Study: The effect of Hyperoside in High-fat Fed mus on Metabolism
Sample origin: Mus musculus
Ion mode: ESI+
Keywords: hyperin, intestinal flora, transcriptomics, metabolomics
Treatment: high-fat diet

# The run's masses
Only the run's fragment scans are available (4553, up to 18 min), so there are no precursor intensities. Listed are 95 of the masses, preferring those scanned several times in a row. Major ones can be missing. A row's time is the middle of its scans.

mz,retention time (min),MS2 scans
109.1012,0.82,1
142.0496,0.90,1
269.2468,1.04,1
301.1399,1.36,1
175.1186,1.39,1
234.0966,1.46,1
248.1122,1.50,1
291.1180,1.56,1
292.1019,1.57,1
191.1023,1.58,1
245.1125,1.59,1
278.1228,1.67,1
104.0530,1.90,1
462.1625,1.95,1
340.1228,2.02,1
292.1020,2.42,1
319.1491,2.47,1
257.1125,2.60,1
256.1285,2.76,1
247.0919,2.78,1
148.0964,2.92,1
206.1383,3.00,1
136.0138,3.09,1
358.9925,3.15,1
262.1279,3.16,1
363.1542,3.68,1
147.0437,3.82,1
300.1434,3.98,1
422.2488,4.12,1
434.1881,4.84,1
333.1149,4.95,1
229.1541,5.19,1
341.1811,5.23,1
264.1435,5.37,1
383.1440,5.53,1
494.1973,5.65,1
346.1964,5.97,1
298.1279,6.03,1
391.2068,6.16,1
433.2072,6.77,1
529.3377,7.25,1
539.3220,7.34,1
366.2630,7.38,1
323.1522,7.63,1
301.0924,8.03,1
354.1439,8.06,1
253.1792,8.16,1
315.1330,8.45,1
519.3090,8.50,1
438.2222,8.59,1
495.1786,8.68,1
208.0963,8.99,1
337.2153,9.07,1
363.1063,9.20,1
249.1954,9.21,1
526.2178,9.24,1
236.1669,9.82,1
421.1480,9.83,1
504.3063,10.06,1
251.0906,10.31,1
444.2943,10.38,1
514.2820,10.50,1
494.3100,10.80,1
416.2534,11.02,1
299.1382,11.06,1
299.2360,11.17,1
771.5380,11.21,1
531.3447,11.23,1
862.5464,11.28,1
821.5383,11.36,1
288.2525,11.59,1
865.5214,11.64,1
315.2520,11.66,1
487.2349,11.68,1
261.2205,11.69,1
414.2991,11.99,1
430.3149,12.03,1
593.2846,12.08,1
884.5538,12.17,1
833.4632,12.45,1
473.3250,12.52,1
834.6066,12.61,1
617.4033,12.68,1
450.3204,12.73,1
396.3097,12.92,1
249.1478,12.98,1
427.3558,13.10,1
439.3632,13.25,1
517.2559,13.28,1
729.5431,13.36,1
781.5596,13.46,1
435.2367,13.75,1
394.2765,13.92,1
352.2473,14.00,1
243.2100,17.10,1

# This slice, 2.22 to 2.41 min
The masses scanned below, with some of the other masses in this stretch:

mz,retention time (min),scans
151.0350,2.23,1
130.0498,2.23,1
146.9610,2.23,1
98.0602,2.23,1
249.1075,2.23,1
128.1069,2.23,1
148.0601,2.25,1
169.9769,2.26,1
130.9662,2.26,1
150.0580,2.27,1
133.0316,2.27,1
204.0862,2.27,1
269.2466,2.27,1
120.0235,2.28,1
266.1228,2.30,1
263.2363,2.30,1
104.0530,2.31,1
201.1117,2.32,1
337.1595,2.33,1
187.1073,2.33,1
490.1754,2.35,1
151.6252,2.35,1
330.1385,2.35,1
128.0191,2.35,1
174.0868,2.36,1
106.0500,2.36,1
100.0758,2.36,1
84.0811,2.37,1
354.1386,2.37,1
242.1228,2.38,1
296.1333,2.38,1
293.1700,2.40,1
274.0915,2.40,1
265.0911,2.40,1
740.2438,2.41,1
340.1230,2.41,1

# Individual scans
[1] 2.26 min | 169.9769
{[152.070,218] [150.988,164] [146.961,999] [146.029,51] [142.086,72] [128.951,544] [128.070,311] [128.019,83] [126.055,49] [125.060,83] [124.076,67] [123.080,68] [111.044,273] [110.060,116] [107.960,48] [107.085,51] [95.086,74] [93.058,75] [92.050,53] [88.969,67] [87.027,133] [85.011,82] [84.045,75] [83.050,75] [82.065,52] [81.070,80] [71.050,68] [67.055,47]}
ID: Likely iron adduct ion: FeC4H6N2O2+. Confidence 0.73.

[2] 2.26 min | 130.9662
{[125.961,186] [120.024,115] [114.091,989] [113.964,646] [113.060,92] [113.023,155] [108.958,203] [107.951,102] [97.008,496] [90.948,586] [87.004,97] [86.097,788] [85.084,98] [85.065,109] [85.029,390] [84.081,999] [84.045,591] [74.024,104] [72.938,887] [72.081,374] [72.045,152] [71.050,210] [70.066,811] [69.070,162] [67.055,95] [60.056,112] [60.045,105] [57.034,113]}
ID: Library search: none. No confident formula.

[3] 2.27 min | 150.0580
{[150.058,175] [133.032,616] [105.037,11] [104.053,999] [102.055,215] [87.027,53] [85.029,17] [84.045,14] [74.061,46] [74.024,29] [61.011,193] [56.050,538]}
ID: Level 2: Methionine | C5H11NO2S | [M+H]+ | CSCCC(N)C(=O)O No standard was run, so an isomer is possible. (Organic acids and derivatives > Carboxylic acids and derivatives).
Peak formulas, by exact mass: m/z 56.050 C3H6N+; m/z 61.011 C2H5S+; m/z 74.024 C2H4NO2+; m/z 74.061 C3H8NO+; m/z 84.045 C4H6NO+; m/z 85.029 C4H5O2+; m/z 87.027 C4H7S+; m/z 102.055 C4H8NO2+; m/z 104.053 C4H10NS+; m/z 105.037 C4H9OS+; m/z 133.032 C5H9O2S+; m/z 150.058 C5H12NO2S+ (precursor)

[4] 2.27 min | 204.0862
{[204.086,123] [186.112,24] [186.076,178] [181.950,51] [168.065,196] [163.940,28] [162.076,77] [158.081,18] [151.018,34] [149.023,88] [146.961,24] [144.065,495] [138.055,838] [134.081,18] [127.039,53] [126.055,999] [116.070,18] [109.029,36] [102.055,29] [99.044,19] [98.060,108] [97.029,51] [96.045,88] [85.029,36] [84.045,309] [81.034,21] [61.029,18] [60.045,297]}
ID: Neutral formula C8H15NO6 ([M+H-H2O]+); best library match N-acetylglucosamine, SMILES C(O)C1OC(O)C(N=C(C)O)C(O)C1O. The spectrum does not separate it from N-Acetyl-D-Mannosamine (CC(O)=NC(C=O)C(O)C(O)C(O)CO). Belongs to Organic oxygen compounds > Organooxygen compounds.
Peak formulas, by exact mass: m/z 60.045 C2H6NO+; m/z 61.029 C2H5O2+; m/z 81.034 C5H5O+; m/z 84.045 C4H6NO+; m/z 96.045 C5H6NO+; m/z 97.029 C5H5O2+; m/z 98.060 C5H8NO+; m/z 99.044 C5H7O2+; m/z 109.029 C6H5O2+; m/z 126.055 C6H8NO2+; m/z 127.039 C6H7O3+; m/z 138.055 C7H8NO2+; m/z 144.065 C6H10NO3+; m/z 162.076 C6H12NO4+; m/z 168.065 C8H10NO3+; m/z 186.076 C8H12NO4+; m/z 204.086 C8H14NO5+ (precursor)

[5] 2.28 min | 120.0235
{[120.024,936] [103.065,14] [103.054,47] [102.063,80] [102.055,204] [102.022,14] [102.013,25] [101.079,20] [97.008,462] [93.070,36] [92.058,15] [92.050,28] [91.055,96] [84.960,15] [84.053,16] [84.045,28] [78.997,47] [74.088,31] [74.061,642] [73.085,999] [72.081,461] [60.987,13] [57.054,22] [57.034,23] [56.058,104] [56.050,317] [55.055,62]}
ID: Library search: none. No confident formula.

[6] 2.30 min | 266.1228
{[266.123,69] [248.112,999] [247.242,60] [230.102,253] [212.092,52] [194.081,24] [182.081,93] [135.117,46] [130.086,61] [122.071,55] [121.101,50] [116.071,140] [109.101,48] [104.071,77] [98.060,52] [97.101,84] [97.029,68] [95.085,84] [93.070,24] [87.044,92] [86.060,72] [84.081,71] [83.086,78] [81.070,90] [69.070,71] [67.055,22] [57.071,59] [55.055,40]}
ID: C10H20NO7+; most likely C10H19NO7 as [M+H]+. No structure assigned. Confidence 0.92. Class: Carboxylic acids and derivatives.
Candidates for C10H19NO7 [M+H]+, with the chance of each: 1-[(3-carboxypropyl)amino]-1-deoxy-fructofuranose, O=C(O)CCCNCC1(O)OC(CO)C(O)C1O 0.29; O=C(O)CCCNCC1(O)OCC(O)C(O)C1O 0.09; O=C(O)CCCNC1C(O)OC(CO)C(O)C1O 0.06; O=C(O)CCCNCC(=O)C(O)C(O)C(O)CO 0.04; O=C(O)CCCNCC1OC(O)(CO)C(O)C1O 0.03; none of these 0.49
Peak formulas, by exact mass: m/z 55.055 C4H7+; m/z 57.071 C4H9+; m/z 69.070 C5H9+; m/z 81.070 C6H9+; m/z 83.086 C6H11+; m/z 84.081 C5H10N+; m/z 86.060 C4H8NO+; m/z 87.044 C4H7O2+; m/z 95.085 C7H11+; m/z 97.029 C5H5O2+; m/z 97.101 C7H13+; m/z 98.060 C5H8NO+; m/z 104.071 C4H10NO2+; m/z 109.101 C8H13+; m/z 116.071 C5H10NO2+; m/z 121.101 C9H13+; m/z 130.086 C6H12NO2+; m/z 182.081 C9H12NO3+; m/z 212.092 C10H14NO4+; m/z 230.102 C10H16NO5+; m/z 248.112 C10H18NO6+; m/z 266.123 C10H20NO7+ (precursor)

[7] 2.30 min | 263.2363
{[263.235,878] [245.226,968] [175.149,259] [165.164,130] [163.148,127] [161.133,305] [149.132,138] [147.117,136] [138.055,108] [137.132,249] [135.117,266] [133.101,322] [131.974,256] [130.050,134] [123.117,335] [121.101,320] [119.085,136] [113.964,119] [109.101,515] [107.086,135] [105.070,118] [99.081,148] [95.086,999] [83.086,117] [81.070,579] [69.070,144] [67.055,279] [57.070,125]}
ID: The ion is C18H31O+. Confidence 1.00. Class: Fatty Acyls.
Peak formulas, by exact mass: m/z 57.070 C4H9+; m/z 67.055 C5H7+; m/z 69.070 C5H9+; m/z 81.070 C6H9+; m/z 83.086 C6H11+; m/z 95.086 C7H11+; m/z 99.081 C6H11O+; m/z 105.070 C8H9+; m/z 107.086 C8H11+; m/z 109.101 C8H13+; m/z 119.085 C9H11+; m/z 121.101 C9H13+; m/z 123.117 C9H15+; m/z 133.101 C10H13+; m/z 135.117 C10H15+; m/z 137.132 C10H17+; m/z 147.117 C11H15+; m/z 149.132 C11H17+; m/z 161.133 C12H17+; m/z 163.148 C12H19+; m/z 165.164 C12H21+; m/z 175.149 C13H19+; m/z 245.226 C18H29+; m/z 263.235 C18H31O+ (precursor)

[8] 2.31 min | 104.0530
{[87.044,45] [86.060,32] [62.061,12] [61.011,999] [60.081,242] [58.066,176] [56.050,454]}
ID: The ion is C4H10NS+. May be an in-source fragment. Confidence 1.00.
Peak formulas, by exact mass: m/z 56.050 C3H6N+; m/z 58.066 C3H8N+; m/z 60.081 C3H10N+; m/z 61.011 C2H5S+

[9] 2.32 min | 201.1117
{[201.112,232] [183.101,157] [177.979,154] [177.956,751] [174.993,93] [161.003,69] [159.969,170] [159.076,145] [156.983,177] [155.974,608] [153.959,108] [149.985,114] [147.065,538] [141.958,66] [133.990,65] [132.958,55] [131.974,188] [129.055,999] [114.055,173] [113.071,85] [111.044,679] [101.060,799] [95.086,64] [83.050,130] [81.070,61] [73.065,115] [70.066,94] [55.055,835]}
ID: The ion is C10H17O4+. Confidence 0.99.
Peak formulas, by exact mass: m/z 55.055 C4H7+; m/z 73.065 C4H9O+; m/z 81.070 C6H9+; m/z 83.050 C5H7O+; m/z 95.086 C7H11+; m/z 101.060 C5H9O2+; m/z 111.044 C6H7O2+; m/z 129.055 C6H9O3+; m/z 147.065 C6H11O4+; m/z 183.101 C10H15O3+; m/z 201.112 C10H17O4+ (precursor)

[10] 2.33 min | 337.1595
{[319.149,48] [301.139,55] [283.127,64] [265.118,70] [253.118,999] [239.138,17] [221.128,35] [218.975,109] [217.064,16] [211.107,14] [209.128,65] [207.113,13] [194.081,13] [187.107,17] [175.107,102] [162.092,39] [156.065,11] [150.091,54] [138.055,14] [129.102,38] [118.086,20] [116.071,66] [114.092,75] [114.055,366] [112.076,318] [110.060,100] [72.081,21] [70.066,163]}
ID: C13H25N2O8+; most likely C13H24N2O8 as [M+H]+. No structure assigned. Confidence 0.99. Class: Carboxylic acids and derivatives.
Candidates for C13H24N2O8 [M+H]+, with the chance of each: CC(=O)NC(CCCNCC(=O)C(O)C(O)C(O)CO)C(=O)O (in silico) 0.16; CC(=O)NCCCC(NCC(=O)C(O)C(O)C(O)CO)C(=O)O (in silico) 0.05; none of these 0.79
Peak formulas, by exact mass: m/z 70.066 C4H8N+; m/z 110.060 C6H8NO+; m/z 112.076 C6H10NO+; m/z 114.055 C5H8NO2+; m/z 114.092 C6H12NO+; m/z 116.071 C5H10NO2+; m/z 150.091 C9H12NO+; m/z 175.107 C7H15N2O3+; m/z 209.128 C11H17N2O2+; m/z 253.118 C12H17N2O4+; m/z 265.118 C13H17N2O4+; m/z 301.139 C13H21N2O6+; m/z 319.149 C13H23N2O7+

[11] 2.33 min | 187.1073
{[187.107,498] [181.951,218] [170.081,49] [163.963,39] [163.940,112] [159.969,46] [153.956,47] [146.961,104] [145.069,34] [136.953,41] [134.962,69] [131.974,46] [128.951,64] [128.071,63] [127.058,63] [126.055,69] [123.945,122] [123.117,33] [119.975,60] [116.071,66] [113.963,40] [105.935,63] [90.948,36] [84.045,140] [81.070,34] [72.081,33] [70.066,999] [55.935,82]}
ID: C8H15N2O3+; most likely C8H14N2O3 as [M+H]+. No structure assigned. Confidence 0.90. Class: Carboxylic acids and derivatives.
Candidates for C8H14N2O3 [M+H]+, with the chance of each: Alanyl-proline, CC(N)C(=O)N1CCCC1C(=O)O 0.25; none of these 0.75
Peak formulas, by exact mass: m/z 70.066 C4H8N+; m/z 84.045 C4H6NO+; m/z 116.071 C5H10NO2+; m/z 126.055 C6H8NO2+; m/z 128.071 C6H10NO2+; m/z 170.081 C8H12NO3+; m/z 187.107 C8H15N2O3+ (precursor)

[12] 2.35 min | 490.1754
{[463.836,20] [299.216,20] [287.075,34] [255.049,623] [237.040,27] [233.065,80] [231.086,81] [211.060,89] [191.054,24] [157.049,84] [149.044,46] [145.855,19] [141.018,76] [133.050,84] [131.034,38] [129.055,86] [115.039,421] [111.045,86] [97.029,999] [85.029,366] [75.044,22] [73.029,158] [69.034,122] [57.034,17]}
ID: C17H32NO15+; most likely C17H28O15 as [M+NH4]+. No structure assigned. Confidence 0.99. Class: Organooxygen compounds.
Peak formulas, by exact mass: m/z 69.034 C4H5O+; m/z 73.029 C3H5O2+; m/z 85.029 C4H5O2+; m/z 97.029 C5H5O2+; m/z 111.045 C6H7O2+; m/z 115.039 C5H7O3+; m/z 129.055 C6H9O3+; m/z 133.050 C5H9O4+; m/z 141.018 C6H5O4+; m/z 149.044 C5H9O5+; m/z 157.049 C7H9O4+; m/z 211.060 C10H11O5+; m/z 231.086 C10H15O6+; m/z 233.065 C9H13O7+; m/z 255.049 C11H11O7+

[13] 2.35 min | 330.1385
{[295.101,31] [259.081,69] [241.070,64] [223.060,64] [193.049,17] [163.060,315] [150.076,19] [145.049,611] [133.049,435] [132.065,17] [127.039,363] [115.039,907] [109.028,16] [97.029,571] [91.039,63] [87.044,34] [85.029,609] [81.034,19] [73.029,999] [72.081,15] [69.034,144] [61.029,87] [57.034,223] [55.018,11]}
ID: C11H24NO10+; most likely C11H20O10 as [M+NH4]+. No structure assigned. Confidence 0.98. Class: Organooxygen compounds.
Candidates for C11H20O10 [M+NH4]+, with the chance of each: Vicianose, OC1COC(OCC2OC(O)C(O)C(O)C2O)C(O)C1O 0.14; Glcp-(1<->1)-Xylp, OCC1OC(OC2OCC(O)C(O)C2O)C(O)C(O)C1O 0.07; Galactose-beta-1,4-xylose, OCC1OC(OC2COC(O)C(O)C2O)C(O)C(O)C1O 0.07; sambubiose, OCC1OC(O)C(OC2OCC(O)C(O)C2O)C(O)C1O 0.04; beta-Gal-(1->3)-Ara, OCC1OC(OC2C(O)COC(O)C2O)C(O)C(O)C1O 0.04; none of these 0.64
Peak formulas, by exact mass: m/z 57.034 C3H5O+; m/z 61.029 C2H5O2+; m/z 69.034 C4H5O+; m/z 73.029 C3H5O2+; m/z 85.029 C4H5O2+; m/z 91.039 C3H7O3+; m/z 97.029 C5H5O2+; m/z 115.039 C5H7O3+; m/z 127.039 C6H7O3+; m/z 133.049 C5H9O4+; m/z 145.049 C6H9O4+; m/z 163.060 C6H11O5+; m/z 241.070 C11H13O6+; m/z 259.081 C11H15O7+

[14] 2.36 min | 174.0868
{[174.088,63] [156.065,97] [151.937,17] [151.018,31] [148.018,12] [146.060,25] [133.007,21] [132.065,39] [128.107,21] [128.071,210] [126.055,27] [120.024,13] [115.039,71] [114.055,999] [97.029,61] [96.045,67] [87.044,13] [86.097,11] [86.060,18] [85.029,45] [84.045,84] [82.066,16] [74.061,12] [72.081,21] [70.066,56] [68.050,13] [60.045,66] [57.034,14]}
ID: C6H12N3O3+; most likely C6H11N3O3 as [M+H]+. No structure assigned. Confidence 0.77.
Candidates for C6H11N3O3 [M+H]+, with the chance of each: 2-oxoarginine, N=C(N)NCCCC(=O)C(=O)O 0.34; none of these 0.66
Peak formulas, by exact mass: m/z 60.045 C2H6NO+; m/z 70.066 C4H8N+; m/z 84.045 C4H6NO+; m/z 85.029 C4H5O2+; m/z 96.045 C5H6NO+; m/z 97.029 C5H5O2+; m/z 114.055 C5H8NO2+; m/z 115.039 C5H7O3+; m/z 174.088 C6H12N3O3+ (precursor)

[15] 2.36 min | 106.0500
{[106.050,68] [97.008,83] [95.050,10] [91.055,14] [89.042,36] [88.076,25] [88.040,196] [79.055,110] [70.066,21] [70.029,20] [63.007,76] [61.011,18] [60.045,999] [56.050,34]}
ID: [M+H]+ of C3H7NO3; best candidate, uncertain: SERINE, NC(CO)C(=O)O. Confidence 0.50. Class: Carboxylic acids and derivatives.
Candidates for C3H7NO3 [M+H]+, with the chance of each: SERINE, NC(CO)C(=O)O 0.50; [(1S)-1-carboxyethyl]-oxidoazanium, CC([NH2+][O-])C(=O)O 0.05; none of these 0.45
Peak formulas, by exact mass: m/z 60.045 C2H6NO+; m/z 63.007 CH3O3+; m/z 88.040 C3H6NO2+; m/z 106.050 C3H8NO3+ (precursor)

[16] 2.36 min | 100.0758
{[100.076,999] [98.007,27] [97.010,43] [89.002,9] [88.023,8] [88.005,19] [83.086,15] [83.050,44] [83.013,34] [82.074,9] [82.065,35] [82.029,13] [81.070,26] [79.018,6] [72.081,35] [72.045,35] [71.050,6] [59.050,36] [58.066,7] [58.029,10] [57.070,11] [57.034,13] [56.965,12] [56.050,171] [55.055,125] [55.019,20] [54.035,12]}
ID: The ion is C5H10NO+. Confidence 1.00.
Peak formulas, by exact mass: m/z 54.035 C3H4N+; m/z 55.019 C3H3O+; m/z 55.055 C4H7+; m/z 56.050 C3H6N+; m/z 57.034 C3H5O+; m/z 57.070 C4H9+; m/z 58.029 C2H4NO+; m/z 59.050 C3H7O+; m/z 72.045 C3H6NO+; m/z 72.081 C4H10N+; m/z 82.065 C5H8N+; m/z 83.050 C5H7O+; m/z 100.076 C5H10NO+ (precursor)

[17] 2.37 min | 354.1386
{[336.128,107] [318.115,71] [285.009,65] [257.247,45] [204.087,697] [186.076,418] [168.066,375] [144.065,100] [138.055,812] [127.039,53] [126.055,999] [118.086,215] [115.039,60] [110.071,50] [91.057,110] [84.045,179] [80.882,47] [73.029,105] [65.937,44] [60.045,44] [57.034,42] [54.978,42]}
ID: C13H24NO10+; most likely C13H23NO10 as [M+H]+. No structure assigned. Confidence 0.96. Class: Organooxygen compounds.
Candidates for C13H23NO10 [M+H]+, with the chance of each: CC(=O)NC1C(O)OC(COC2OCC(O)C(O)C2O)C(O)C1O (in silico) 0.08; CC(=O)NC1C(O)OC(CO)C(OC2OC(CO)C(O)C2O)C1O 0.07; none of these 0.85
Peak formulas, by exact mass: m/z 57.034 C3H5O+; m/z 60.045 C2H6NO+; m/z 73.029 C3H5O2+; m/z 84.045 C4H6NO+; m/z 115.039 C5H7O3+; m/z 118.086 C5H12NO2+; m/z 126.055 C6H8NO2+; m/z 127.039 C6H7O3+; m/z 138.055 C7H8NO2+; m/z 144.065 C6H10NO3+; m/z 168.066 C8H10NO3+; m/z 186.076 C8H12NO4+; m/z 204.087 C8H14NO5+

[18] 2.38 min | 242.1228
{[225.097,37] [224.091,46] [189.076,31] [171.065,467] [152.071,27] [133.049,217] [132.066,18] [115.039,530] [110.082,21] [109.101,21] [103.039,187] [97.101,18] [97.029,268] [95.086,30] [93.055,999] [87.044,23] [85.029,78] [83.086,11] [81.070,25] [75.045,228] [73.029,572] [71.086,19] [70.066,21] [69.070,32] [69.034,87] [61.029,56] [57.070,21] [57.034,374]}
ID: C8H20NO7+; most likely C8H16O7 as [M+NH4]+. No structure assigned. Confidence 0.99.
Candidates for C8H16O7 [M+NH4]+, with the chance of each: 2-(2,3-dihydroxypropoxy)oxane-3,4,5-triol, OCC(O)COC1OCC(O)C(O)C1O 0.36; 2-(1,3-dihydroxypropan-2-yloxy)oxane-3,4,5-triol, OCC(CO)OC1OCC(O)C(O)C1O 0.26; 2-(2,3-dihydroxypropoxy)-5-(hydroxymethyl)oxolane-3,4-diol, OCC(O)COC1OC(CO)C(O)C1O 0.07; none of these 0.31
Peak formulas, by exact mass: m/z 57.034 C3H5O+; m/z 61.029 C2H5O2+; m/z 69.034 C4H5O+; m/z 73.029 C3H5O2+; m/z 75.045 C3H7O2+; m/z 85.029 C4H5O2+; m/z 93.055 C3H9O3+; m/z 97.029 C5H5O2+; m/z 103.039 C4H7O3+; m/z 115.039 C5H7O3+; m/z 133.049 C5H9O4+; m/z 171.065 C8H11O4+

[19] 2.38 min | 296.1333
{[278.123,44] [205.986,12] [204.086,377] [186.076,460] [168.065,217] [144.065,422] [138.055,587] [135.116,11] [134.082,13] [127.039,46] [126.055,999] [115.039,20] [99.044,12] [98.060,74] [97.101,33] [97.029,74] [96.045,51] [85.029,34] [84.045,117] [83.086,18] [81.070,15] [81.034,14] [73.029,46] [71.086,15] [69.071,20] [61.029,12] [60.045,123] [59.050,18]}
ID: C11H22NO8+; most likely C11H21NO8 as [M+H]+. No structure assigned. Confidence 0.98. Class: Organooxygen compounds.
Peak formulas, by exact mass: m/z 60.045 C2H6NO+; m/z 73.029 C3H5O2+; m/z 84.045 C4H6NO+; m/z 96.045 C5H6NO+; m/z 97.029 C5H5O2+; m/z 98.060 C5H8NO+; m/z 126.055 C6H8NO2+; m/z 127.039 C6H7O3+; m/z 138.055 C7H8NO2+; m/z 144.065 C6H10NO3+; m/z 168.065 C8H10NO3+; m/z 186.076 C8H12NO4+; m/z 204.086 C8H14NO5+; m/z 278.123 C11H20NO7+

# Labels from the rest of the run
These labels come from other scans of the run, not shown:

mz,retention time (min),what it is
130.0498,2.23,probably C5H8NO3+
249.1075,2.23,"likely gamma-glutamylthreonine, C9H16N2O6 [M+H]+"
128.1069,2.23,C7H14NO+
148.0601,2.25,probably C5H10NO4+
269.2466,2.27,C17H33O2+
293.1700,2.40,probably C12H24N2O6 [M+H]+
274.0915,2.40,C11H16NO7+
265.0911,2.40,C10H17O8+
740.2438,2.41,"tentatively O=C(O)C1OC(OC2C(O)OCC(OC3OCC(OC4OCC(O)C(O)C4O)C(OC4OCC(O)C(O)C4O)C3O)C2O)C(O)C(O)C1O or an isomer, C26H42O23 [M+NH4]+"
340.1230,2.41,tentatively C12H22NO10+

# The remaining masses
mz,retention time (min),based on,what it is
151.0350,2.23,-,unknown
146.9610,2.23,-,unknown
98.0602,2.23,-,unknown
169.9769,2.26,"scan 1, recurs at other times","probably an iron adduct ion (perhaps background, or a peak's tail)"
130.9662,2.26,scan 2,unknown
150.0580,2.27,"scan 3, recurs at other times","putatively Methionine, C5H11NO2S [M+H]+ (perhaps background, or a peak's tail)"
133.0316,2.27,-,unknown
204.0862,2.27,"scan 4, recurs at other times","putatively N-acetylglucosamine or an isomer, C8H15NO6 [M+H-H2O]+ (perhaps background, or a peak's tail)"
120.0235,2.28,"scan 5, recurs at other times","unknown (perhaps background, or a peak's tail)"
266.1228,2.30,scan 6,probably C10H19NO7 [M+H]+
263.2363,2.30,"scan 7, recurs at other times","C18H31O+ (perhaps background, or a peak's tail)"
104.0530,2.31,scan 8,C4H10NS+
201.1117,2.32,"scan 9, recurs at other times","C10H17O4+ (perhaps background, or a peak's tail)"
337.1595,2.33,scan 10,probably C13H24N2O8 [M+H]+
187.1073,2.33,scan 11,probably C8H14N2O3 [M+H]+
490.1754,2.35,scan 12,probably C17H28O15 [M+NH4]+
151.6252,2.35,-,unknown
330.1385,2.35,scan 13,probably C11H20O10 [M+NH4]+
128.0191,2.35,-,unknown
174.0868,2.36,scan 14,probably C6H11N3O3 [M+H]+
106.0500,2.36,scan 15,"tentatively SERINE, C3H7NO3 [M+H]+"
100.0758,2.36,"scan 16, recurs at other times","C5H10NO+ (perhaps background, or a peak's tail)"
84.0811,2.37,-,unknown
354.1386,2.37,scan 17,probably C13H23NO10 [M+H]+
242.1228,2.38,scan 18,probably C8H16O7 [M+NH4]+
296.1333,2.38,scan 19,probably C11H21NO8 [M+H]+